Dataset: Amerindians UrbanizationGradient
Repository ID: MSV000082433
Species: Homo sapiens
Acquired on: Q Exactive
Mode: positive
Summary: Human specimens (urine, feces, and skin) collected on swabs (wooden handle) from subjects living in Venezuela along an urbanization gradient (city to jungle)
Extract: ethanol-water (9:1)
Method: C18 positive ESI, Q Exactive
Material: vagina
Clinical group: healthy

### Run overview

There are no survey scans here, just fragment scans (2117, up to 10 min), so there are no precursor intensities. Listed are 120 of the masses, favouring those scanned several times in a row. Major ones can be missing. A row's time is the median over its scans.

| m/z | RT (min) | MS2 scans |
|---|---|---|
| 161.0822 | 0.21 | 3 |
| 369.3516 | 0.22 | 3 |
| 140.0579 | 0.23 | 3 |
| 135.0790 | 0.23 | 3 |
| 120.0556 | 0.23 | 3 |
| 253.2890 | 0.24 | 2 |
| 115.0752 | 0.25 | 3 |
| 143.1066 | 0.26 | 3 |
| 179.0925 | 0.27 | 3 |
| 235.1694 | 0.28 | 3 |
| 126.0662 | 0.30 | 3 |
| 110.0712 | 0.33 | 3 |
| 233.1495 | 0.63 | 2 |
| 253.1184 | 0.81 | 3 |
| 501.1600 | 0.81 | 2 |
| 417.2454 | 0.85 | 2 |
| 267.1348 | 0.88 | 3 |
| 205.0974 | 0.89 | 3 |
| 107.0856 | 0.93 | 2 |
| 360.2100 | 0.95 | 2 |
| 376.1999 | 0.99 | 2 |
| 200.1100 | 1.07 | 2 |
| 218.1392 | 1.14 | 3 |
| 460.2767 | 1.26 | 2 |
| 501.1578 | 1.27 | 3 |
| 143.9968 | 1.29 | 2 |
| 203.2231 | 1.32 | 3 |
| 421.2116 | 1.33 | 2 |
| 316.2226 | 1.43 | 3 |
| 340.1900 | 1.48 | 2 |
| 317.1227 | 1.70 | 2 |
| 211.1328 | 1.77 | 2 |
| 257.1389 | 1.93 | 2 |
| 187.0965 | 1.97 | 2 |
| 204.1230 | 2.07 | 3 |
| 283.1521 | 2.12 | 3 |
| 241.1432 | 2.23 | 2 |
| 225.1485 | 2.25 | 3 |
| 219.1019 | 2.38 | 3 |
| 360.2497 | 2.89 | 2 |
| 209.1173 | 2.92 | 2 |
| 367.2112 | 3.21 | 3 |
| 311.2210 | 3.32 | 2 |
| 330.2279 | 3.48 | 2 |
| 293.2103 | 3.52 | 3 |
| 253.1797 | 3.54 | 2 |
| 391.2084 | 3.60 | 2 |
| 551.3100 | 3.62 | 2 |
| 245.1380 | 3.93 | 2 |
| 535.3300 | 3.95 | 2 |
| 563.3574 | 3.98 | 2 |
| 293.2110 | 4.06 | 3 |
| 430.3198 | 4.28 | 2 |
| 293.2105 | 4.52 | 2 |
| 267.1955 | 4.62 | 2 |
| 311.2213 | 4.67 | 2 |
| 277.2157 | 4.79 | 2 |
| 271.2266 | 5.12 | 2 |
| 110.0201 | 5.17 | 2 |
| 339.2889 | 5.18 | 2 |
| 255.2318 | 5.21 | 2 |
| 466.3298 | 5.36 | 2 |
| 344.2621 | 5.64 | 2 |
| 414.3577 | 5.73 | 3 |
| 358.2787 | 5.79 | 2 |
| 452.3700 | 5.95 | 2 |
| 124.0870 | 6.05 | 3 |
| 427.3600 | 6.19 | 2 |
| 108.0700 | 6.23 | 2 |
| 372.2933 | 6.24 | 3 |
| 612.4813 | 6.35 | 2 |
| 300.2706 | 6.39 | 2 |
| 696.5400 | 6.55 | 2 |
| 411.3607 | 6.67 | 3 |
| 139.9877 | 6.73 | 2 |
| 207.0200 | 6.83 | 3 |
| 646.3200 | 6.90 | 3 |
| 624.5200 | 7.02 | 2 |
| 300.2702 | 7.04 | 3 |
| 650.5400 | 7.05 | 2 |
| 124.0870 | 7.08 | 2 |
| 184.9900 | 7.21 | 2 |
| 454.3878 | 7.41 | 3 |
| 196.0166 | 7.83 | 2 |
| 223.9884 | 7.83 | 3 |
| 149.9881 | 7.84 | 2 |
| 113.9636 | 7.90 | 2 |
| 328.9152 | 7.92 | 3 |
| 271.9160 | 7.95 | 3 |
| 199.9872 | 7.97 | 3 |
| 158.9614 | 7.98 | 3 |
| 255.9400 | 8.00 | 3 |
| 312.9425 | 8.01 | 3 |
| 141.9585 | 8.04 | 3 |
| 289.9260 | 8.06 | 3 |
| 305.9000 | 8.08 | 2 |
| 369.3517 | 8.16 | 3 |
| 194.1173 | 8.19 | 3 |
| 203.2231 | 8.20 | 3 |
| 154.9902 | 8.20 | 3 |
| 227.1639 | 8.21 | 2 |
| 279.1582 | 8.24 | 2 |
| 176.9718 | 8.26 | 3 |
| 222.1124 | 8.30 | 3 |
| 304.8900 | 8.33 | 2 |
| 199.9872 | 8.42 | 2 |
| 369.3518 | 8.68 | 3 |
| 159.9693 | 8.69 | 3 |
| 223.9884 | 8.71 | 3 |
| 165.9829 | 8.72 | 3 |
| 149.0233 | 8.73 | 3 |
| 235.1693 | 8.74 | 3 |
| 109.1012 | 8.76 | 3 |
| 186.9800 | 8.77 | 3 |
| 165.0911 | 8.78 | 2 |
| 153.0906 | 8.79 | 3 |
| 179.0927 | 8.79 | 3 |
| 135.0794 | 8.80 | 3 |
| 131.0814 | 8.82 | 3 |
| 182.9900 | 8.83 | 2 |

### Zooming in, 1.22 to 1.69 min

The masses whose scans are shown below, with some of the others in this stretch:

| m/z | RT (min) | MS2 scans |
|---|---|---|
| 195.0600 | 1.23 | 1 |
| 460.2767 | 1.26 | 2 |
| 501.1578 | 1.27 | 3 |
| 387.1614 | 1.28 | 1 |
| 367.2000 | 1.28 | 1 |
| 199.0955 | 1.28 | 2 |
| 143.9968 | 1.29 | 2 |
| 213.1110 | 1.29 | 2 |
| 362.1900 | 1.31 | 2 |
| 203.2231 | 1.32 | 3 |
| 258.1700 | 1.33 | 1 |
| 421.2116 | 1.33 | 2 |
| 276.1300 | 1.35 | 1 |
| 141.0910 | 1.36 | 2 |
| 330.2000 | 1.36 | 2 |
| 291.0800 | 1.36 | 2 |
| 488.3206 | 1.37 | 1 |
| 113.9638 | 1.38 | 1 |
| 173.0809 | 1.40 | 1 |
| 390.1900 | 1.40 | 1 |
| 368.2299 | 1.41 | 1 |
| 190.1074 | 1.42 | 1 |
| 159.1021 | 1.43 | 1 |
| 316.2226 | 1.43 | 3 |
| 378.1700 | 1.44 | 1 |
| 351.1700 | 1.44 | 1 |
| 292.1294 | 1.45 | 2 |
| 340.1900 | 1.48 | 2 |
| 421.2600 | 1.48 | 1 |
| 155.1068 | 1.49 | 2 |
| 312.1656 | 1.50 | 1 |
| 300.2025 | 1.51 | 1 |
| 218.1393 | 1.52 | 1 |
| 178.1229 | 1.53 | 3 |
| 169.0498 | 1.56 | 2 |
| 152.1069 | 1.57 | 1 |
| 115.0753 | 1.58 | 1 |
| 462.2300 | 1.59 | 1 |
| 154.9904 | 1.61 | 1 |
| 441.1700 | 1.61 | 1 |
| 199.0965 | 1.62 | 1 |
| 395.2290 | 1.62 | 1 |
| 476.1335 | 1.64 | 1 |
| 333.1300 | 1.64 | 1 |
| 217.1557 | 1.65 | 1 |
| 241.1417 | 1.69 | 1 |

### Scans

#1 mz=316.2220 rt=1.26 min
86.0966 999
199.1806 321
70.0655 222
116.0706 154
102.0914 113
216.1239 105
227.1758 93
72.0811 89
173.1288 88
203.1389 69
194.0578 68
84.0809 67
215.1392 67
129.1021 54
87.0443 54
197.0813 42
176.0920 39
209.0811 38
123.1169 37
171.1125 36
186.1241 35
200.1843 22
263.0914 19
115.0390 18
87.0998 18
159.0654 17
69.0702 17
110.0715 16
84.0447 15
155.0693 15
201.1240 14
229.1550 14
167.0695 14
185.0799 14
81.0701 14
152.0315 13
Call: Best ion formula, uncertain: C15H30N3O4+. A better scan would help confirm this. (p = 0.66).
Ranked candidates for C15H29N3O4 [M+H]+:
0.05 Ile-Ile-Ala, CCC(C)C(N)C(=O)NC(C(=O)NC(C)C(=O)O)C(C)CC
0.04 Leu-Leu-Ala, CC(C)CC(N)C(=O)NC(CC(C)C)C(=O)NC(C)C(=O)O
0.04 Ile-Leu-Ala, CCC(C)C(N)C(=O)NC(CC(C)C)C(=O)NC(C)C(=O)O
0.03 Leu-Ile-Ala, CCC(C)C(NC(=O)C(N)CC(C)C)C(=O)NC(C)C(=O)O
0.84 something else
Assigned peaks:
70.0655 = C4H8N+
72.0811 = C4H10N+
84.0809 = C5H10N+
86.0966 = C5H12N+
87.0443 = C4H7O2+
102.0914 = C5H12NO+
116.0706 = C5H10NO2+
129.1021 = C6H13N2O+
173.1288 = C8H17N2O2+
199.1806 = C11H23N2O+
203.1389 = C9H19N2O3+
215.1392 = C10H19N2O3+
216.1239 = C10H18NO4+
227.1758 = C12H23N2O2+

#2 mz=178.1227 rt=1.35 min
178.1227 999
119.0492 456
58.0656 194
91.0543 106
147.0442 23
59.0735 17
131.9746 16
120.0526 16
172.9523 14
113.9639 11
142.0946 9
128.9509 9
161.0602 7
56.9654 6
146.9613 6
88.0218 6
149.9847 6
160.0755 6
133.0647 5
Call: Ion formula C11H16NO+; adduct and structure open. (p = 1.00). Likely class: Benzene and substituted derivatives.
Ranked candidates for C11H16NO [M]+:
0.31 (3-formylphenyl)methyl-trimethylazanium, C[N+](C)(C)Cc1cccc(C=O)c1
0.27 (2-formylphenyl)methyl-trimethylazanium, C[N+](C)(C)Cc1ccccc1C=O
0.16 trimethyl(phenacyl)azanium, C[N+](C)(C)CC(=O)c1ccccc1
0.04 (4-formylphenyl)methyl-trimethylazanium, C[N+](C)(C)Cc1ccc(C=O)cc1
0.22 something else
Assigned peaks:
58.0656 = C3H8N+
91.0543 = C7H7+
119.0492 = C8H7O+
178.1227 = C11H16NO+ precursor

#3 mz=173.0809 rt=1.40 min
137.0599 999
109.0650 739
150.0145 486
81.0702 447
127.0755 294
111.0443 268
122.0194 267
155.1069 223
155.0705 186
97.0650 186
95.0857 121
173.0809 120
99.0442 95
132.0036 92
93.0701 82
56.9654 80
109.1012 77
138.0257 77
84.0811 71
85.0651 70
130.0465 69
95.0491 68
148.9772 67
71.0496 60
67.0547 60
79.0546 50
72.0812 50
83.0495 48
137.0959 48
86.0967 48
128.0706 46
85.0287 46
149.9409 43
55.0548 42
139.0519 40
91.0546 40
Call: Ion formula C8H13O4+; adduct and structure open. (p = 0.99).
Assigned peaks:
55.0548 = C4H7+
67.0547 = C5H7+
71.0496 = C4H7O+
79.0546 = C6H7+
81.0702 = C6H9+
83.0495 = C5H7O+
85.0287 = C4H5O2+
85.0651 = C5H9O+
93.0701 = C7H9+
95.0491 = C6H7O+
95.0857 = C7H11+
97.0650 = C6H9O+
99.0442 = C5H7O2+
109.0650 = C7H9O+
111.0443 = C6H7O2+
127.0755 = C7H11O2+
137.0599 = C8H9O2+
155.0705 = C8H11O3+
173.0809 = C8H13O4+ precursor

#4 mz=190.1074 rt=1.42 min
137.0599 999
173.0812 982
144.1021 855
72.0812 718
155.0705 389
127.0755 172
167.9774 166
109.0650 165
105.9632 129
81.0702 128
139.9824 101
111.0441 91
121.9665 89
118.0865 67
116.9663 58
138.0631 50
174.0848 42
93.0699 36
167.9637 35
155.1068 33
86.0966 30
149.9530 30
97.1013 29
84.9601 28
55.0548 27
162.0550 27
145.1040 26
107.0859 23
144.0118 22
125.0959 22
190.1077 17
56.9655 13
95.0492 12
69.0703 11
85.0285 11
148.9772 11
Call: Ion formula C8H16NO4+; adduct and structure open. (p = 1.00).
Assigned peaks:
72.0812 = C4H10N+
81.0702 = C6H9+
109.0650 = C7H9O+
111.0441 = C6H7O2+
118.0865 = C5H12NO2+
127.0755 = C7H11O2+
137.0599 = C8H9O2+
144.1021 = C7H14NO2+
155.0705 = C8H11O3+
173.0812 = C8H13O4+
190.1077 = C8H16NO4+ precursor

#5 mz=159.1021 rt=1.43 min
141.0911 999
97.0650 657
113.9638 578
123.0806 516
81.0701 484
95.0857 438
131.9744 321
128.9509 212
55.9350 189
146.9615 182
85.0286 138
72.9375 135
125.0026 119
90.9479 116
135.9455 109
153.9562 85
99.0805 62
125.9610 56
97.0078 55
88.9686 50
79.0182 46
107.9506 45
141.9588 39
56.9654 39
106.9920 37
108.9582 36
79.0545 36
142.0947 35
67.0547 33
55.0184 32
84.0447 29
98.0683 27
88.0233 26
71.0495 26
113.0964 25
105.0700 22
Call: Likely formula C8H14O3 ([M+H]+, ion C8H15O3+). (p = 0.98).
Assigned peaks:
79.0182 = C5H3O+
81.0701 = C6H9+
85.0286 = C4H5O2+
95.0857 = C7H11+
97.0650 = C6H9O+
99.0805 = C6H11O+
123.0806 = C8H11O+
141.0911 = C8H13O2+

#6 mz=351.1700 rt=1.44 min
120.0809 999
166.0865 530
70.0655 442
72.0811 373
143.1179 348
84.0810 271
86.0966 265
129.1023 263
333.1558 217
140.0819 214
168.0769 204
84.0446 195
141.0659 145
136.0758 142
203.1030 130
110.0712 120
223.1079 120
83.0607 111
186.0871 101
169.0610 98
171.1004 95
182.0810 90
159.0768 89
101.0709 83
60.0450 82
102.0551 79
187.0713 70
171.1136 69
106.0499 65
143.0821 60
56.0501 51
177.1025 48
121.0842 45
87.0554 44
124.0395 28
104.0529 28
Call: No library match. Ranked ion formulas (unconfirmed): C13H27N4O5S+, score 0.31. Small ions: 169.0610 C7H9N2O3+, 141.0659 C6H9N2O2+, 120.0809 C8H10N+, 110.0712 C5H8N3+, 106.0499 C3H8NO3+, 102.0551 C4H8NO2+, 101.0709 C4H9N2O+, 86.0966 C5H12N+, 84.0810 C5H10N+, 84.0446 C4H6NO+, 83.0607 C4H7N2+, 72.0811 C4H10N+, 70.0655 C4H8N+, 60.0450 C2H6NO+, 56.0501 C3H6N+.

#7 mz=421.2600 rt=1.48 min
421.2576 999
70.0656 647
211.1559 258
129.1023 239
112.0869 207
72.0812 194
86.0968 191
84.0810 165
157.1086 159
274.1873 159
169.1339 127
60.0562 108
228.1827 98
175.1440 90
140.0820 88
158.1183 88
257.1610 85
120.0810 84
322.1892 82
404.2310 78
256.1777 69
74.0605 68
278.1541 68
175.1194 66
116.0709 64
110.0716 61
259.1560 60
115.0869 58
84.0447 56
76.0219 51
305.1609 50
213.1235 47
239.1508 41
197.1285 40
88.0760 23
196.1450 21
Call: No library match. No formula scored well. Small ions: 169.1339 C9H17N2O+, 158.1183 C8H16NO2+, 120.0810 C8H10N+, 116.0709 C5H10NO2+, 115.0869 C5H11N2O+, 86.0968 C5H12N+, 84.0810 C5H10N+, 84.0447 C4H6NO+, 74.0605 C3H8NO+, 72.0812 C4H10N+, 70.0656 C4H8N+.

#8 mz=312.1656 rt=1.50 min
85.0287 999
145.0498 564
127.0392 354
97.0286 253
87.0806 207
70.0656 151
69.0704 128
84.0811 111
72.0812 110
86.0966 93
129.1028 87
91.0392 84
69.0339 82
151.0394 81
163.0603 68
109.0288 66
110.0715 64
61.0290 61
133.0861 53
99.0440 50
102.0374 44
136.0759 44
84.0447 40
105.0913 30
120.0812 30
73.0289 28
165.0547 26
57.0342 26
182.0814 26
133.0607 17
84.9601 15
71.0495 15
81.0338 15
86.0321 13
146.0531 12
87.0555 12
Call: Likely formula C12H22O8 ([M+NH4]+, ion C12H26NO8+). (p = 0.96).
Assigned peaks:
61.0290 = C2H5O2+
69.0339 = C4H5O+
69.0704 = C5H9+
85.0287 = C4H5O2+
87.0806 = C5H11O+
91.0392 = C3H7O3+
97.0286 = C5H5O2+
99.0440 = C5H7O2+
109.0288 = C6H5O2+
127.0392 = C6H7O3+
145.0498 = C6H9O4+
151.0394 = C8H7O3+
163.0603 = C6H11O5+

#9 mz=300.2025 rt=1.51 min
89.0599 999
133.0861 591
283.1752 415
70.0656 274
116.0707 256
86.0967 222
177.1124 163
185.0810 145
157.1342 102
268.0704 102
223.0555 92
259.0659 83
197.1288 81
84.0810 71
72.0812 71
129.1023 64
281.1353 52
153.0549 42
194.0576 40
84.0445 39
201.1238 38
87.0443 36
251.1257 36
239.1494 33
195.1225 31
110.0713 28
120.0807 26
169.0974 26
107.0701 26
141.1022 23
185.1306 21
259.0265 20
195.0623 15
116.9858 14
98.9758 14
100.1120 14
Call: Ion formula C12H30NO7+; adduct and structure open. (p = 1.00).
Assigned peaks:
89.0599 = C4H9O2+
153.0549 = C8H9O3+
283.1752 = C12H27O7+

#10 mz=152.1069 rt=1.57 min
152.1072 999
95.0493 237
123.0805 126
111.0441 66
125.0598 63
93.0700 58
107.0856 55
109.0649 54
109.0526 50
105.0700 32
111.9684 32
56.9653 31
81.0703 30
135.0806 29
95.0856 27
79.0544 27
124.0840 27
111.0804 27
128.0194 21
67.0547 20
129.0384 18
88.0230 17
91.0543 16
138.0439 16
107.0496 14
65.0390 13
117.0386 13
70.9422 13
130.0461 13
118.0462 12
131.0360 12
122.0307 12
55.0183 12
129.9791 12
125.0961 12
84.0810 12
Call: Likely formula C9H13NO ([M+H]+, ion C9H14NO+). (p = 0.94).
Assigned peaks:
55.0183 = C3H3O+
65.0390 = C5H5+
67.0547 = C5H7+
79.0544 = C6H7+
81.0703 = C6H9+
84.0810 = C5H10N+
91.0543 = C7H7+
93.0700 = C7H9+
95.0493 = C6H7O+
95.0856 = C7H11+
105.0700 = C8H9+
107.0496 = C7H7O+
107.0856 = C8H11+
109.0526 = C6H7NO+•
109.0649 = C7H9O+
111.0804 = C7H11O+
123.0805 = C8H11O+
125.0961 = C8H13O+
135.0806 = C9H11O+
152.1072 = C9H14NO+ precursor

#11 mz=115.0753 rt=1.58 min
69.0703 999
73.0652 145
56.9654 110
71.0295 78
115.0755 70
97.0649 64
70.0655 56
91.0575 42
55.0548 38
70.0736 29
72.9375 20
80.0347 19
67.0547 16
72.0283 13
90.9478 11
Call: Likely formula C6H10O2 ([M+H]+, ion C6H11O2+). (p = 0.97).
Ranked candidates for C6H10O2 [M+H]+:
0.27 Caprolactone, O=C1CCCCCO1
0.05 5-Hexanolide, CC1CCCC(=O)O1
0.04 Gamma-Caprolactone, CCC1CCC(=O)O1
0.64 something else
Assigned peaks:
69.0703 = C5H9+
73.0652 = C4H9O+
97.0649 = C6H9O+
115.0755 = C6H11O2+ precursor

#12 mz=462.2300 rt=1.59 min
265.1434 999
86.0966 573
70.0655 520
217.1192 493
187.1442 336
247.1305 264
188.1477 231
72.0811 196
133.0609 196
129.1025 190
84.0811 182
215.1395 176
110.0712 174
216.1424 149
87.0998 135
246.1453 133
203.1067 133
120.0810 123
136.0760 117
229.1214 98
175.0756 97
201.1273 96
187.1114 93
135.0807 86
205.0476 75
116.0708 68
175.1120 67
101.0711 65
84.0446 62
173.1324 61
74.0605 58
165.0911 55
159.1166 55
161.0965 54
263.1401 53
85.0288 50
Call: Ion formula C21H36NO10+; adduct and structure open. (p = 0.92).
Assigned peaks:
85.0288 = C4H5O2+
135.0807 = C9H11O+
159.1166 = C12H15+
161.0965 = C11H13O+
165.0911 = C10H13O2+
173.1324 = C13H17+
175.0756 = C11H11O2+
175.1120 = C12H15O+
187.1114 = C13H15O+
201.1273 = C14H17O+
203.1067 = C13H15O2+
229.1214 = C15H17O2+
265.1434 = C15H21O4+

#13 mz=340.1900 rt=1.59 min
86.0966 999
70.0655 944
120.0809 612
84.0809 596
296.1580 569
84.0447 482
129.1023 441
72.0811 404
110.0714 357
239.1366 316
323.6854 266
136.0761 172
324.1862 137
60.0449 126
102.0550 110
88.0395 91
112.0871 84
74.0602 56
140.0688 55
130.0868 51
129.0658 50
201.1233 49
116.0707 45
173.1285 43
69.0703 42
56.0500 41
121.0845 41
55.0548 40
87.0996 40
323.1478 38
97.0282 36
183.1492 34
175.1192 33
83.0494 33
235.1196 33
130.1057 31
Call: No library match. No formula scored well. Small ions: 136.0761 C8H10NO+, 130.0868 C6H12NO2+, 120.0809 C8H10N+, 102.0550 C4H8NO2+, 88.0395 C3H6NO2+, 86.0966 C5H12N+, 84.0809 C5H10N+, 84.0447 C4H6NO+, 74.0602 C3H8NO+, 72.0811 C4H10N+, 70.0655 C4H8N+, 60.0449 C2H6NO+.

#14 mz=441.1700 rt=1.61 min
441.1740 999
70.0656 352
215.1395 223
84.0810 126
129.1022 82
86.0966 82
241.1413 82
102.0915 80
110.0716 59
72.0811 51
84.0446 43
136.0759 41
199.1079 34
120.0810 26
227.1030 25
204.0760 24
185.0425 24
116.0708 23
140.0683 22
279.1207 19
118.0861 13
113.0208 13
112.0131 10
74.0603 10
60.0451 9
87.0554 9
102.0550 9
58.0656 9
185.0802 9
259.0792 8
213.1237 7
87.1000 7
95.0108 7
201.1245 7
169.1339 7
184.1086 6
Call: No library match. No formula scored well. Small ions: 120.0810 C8H10N+, 116.0708 C5H10NO2+, 86.0966 C5H12N+, 84.0810 C5H10N+, 84.0446 C4H6NO+, 72.0811 C4H10N+, 70.0656 C4H8N+.

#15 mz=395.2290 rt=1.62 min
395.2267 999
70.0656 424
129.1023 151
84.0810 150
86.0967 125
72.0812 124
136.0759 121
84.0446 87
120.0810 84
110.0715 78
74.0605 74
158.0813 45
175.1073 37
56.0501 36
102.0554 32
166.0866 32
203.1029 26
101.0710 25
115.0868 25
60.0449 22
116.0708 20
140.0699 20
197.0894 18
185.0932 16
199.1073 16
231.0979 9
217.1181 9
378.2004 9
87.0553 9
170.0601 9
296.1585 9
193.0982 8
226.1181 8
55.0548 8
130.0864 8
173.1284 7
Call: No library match. Ranked ion formulas (unconfirmed): C19H31N4O5+, score 0.77. Top candidate: [M+H]+ of C19H30N4O5. If C19H31N4O5+: fragment formulas: 203.1029 C8H15N2O4+, 197.0894 C4H13N4O5+, 175.1073 C7H15N2O3+, 166.0866 C9H12NO2+, 158.0813 C7H12NO3+, 140.0699 C7H10NO2+, 136.0759 C8H10NO+, 129.1023 C6H13N2O+, 120.0810 C8H10N+, 116.0708 C5H10NO2+, 115.0868 C5H11N2O+, 110.0715 C5H8N3+, 102.0554 C4H8NO2+, 101.0710 C4H9N2O+, 86.0967 C5H12N+, 84.0810 C5H10N+, 84.0446 C4H6NO+, 74.0605 C3H8NO+, 72.0812 C4H10N+, 70.0656 C4H8N+, 60.0449 C2H6NO+, 56.0501 C3H6N+.

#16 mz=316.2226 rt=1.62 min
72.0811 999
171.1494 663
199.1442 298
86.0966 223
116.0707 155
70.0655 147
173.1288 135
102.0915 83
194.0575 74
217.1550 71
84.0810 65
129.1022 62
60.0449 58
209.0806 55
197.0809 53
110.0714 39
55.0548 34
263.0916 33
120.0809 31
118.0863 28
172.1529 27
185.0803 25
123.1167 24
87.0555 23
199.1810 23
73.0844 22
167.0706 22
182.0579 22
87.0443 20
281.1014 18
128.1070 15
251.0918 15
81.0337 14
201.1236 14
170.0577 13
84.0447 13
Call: [M+H]+ of C15H29N3O4; a weak lead is CC(C)C(N)C(=O)NC(C(=O)NC(C(=O)O)C(C)C)C(C)C or something close to it. (p = 0.69). Likely class: Polypeptides.
Assigned peaks:
60.0449 = C2H6NO+
70.0655 = C4H8N+
72.0811 = C4H10N+
84.0810 = C5H10N+
86.0966 = C5H12N+
102.0915 = C5H12NO+
116.0707 = C5H10NO2+
129.1022 = C6H13N2O+
171.1494 = C9H19N2O+
173.1288 = C8H17N2O2+
199.1442 = C10H19N2O2+
217.1550 = C10H21N2O3+

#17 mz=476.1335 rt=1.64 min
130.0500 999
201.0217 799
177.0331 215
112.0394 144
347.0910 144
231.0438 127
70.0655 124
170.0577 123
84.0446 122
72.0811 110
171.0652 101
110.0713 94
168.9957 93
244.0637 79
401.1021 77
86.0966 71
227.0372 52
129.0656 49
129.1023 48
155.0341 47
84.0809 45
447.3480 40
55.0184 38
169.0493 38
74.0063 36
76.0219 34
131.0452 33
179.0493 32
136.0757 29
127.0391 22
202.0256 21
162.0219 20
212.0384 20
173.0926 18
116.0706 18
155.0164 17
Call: Likely formula C18H25N3O10S ([M+H]+, ion C18H26N3O10S+). (p = 0.97).
Assigned peaks:
70.0655 = C4H8N+
72.0811 = C4H10N+
84.0446 = C4H6NO+
84.0809 = C5H10N+
86.0966 = C5H12N+
110.0713 = C5H8N3+
112.0394 = C5H6NO2+
129.0656 = C5H9N2O2+
129.1023 = C6H13N2O+
130.0500 = C5H8NO3+
155.0341 = C7H7O4+
168.9957 = C7H5O3S+
170.0577 = C8H10O4+•
171.0652 = C8H11O4+
201.0217 = C8H9O4S+
227.0372 = C10H11O4S+
244.0637 = C10H14NO4S+
347.0910 = C13H19N2O7S+
401.1021 = C16H21N2O8S+

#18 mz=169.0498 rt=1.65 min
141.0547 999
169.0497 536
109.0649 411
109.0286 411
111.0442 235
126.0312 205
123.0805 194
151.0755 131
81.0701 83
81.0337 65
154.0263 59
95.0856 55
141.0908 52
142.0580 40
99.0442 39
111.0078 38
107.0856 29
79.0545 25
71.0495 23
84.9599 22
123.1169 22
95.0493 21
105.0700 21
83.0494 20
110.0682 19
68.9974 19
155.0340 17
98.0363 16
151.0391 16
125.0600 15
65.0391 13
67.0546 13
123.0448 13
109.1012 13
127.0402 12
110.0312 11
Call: Likely formula C8H8O4 ([M+H]+, ion C8H9O4+). (p = 0.97).
Ranked candidates for C8H8O4 [M+H]+:
0.18 2,6-Dimethoxyquinone, COC1=CC(=O)C=C(OC)C1=O
0.14 2,5-Dimethoxy-1,4-benzoquinone, COC1=CC(=O)C(OC)=CC1=O
0.05 4,5-dimethoxycyclohexa-3,5-diene-1,2-dione, COC1=CC(=O)C(=O)C=C1OC
0.04 3,5-dimethoxycyclohexa-3,5-diene-1,2-dione, COC1=CC(=O)C(=O)C(OC)=C1
0.59 something else
Assigned peaks:
81.0337 = C5H5O+
81.0701 = C6H9+
109.0286 = C6H5O2+
111.0442 = C6H7O2+
126.0312 = C6H6O3+•
141.0547 = C7H9O3+
169.0497 = C8H9O4+ precursor

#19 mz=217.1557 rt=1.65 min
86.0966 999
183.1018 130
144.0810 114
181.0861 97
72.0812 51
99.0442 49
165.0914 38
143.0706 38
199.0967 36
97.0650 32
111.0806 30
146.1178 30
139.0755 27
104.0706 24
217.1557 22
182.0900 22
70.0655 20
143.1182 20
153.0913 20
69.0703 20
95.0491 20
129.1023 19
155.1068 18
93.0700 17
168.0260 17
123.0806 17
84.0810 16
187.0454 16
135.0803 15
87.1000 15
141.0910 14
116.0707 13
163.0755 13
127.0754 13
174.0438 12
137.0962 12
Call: Best ion formula, uncertain: C10H21N2O3+. (p = 0.55).
Assigned peaks:
72.0812 = C4H10N+
86.0966 = C5H12N+
99.0442 = C5H7O2+
217.1557 = C10H21N2O3+ precursor

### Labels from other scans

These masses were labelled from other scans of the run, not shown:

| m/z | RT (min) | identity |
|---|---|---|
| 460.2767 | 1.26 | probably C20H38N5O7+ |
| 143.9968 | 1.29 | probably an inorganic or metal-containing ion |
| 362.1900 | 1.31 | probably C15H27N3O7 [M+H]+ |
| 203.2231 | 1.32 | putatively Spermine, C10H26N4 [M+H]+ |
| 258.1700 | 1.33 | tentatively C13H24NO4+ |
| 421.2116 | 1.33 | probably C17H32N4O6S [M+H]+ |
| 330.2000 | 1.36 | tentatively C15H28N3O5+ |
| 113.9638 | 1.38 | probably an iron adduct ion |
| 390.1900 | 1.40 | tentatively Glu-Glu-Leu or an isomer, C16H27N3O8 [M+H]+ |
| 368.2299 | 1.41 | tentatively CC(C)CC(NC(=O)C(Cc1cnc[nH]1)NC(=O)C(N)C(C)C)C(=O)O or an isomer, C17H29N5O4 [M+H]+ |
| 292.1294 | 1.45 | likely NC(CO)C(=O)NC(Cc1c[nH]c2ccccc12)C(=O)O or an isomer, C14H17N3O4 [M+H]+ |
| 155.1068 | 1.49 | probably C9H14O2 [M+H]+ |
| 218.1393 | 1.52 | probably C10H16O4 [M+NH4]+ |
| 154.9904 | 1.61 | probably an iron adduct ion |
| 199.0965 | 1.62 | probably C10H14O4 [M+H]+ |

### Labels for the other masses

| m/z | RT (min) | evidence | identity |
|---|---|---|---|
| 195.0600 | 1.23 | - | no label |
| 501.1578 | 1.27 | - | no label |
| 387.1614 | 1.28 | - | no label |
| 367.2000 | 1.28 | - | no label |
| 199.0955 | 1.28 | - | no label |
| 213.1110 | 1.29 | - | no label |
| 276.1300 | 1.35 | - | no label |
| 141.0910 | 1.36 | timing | probably [M+H-H2O]+ of the molecule that gives 159.1021 (C8H14O3) |
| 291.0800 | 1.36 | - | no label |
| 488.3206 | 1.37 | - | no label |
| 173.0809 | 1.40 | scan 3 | C8H13O4+ |
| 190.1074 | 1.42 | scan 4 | C8H16NO4+ |
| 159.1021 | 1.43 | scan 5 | probably C8H14O3 [M+H]+ |
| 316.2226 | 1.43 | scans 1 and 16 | tentatively CC(C)C(N)C(=O)NC(C(=O)NC(C(=O)O)C(C)C)C(C)C or an isomer, C15H29N3O4 [M+H]+ |
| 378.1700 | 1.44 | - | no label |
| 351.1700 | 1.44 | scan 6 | no label |
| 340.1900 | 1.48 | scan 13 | no label |
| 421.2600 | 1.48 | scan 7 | no label |
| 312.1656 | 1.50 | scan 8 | probably C12H22O8 [M+NH4]+ |
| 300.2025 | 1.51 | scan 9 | C12H30NO7+ |
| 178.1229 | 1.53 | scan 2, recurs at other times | C11H16NO+ (perhaps background, or a peak's tail) |
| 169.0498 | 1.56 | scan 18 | probably C8H8O4 [M+H]+ |
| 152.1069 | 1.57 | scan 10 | probably C9H13NO [M+H]+ |
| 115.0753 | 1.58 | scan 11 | probably C6H10O2 [M+H]+ |
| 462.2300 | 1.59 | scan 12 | C21H36NO10+ |
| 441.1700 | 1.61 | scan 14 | no label |
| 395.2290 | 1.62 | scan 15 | no label |
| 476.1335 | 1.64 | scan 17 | probably C18H25N3O10S [M+H]+ |
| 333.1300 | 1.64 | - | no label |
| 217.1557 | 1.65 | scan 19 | tentatively C10H21N2O3+ |
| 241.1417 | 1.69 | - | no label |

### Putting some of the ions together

- At 1.43 min, 2 masses probably come from one molecule, C8H14O3: 159.1021 [M+H]+ and 141.0910 [M+H-H2O]+.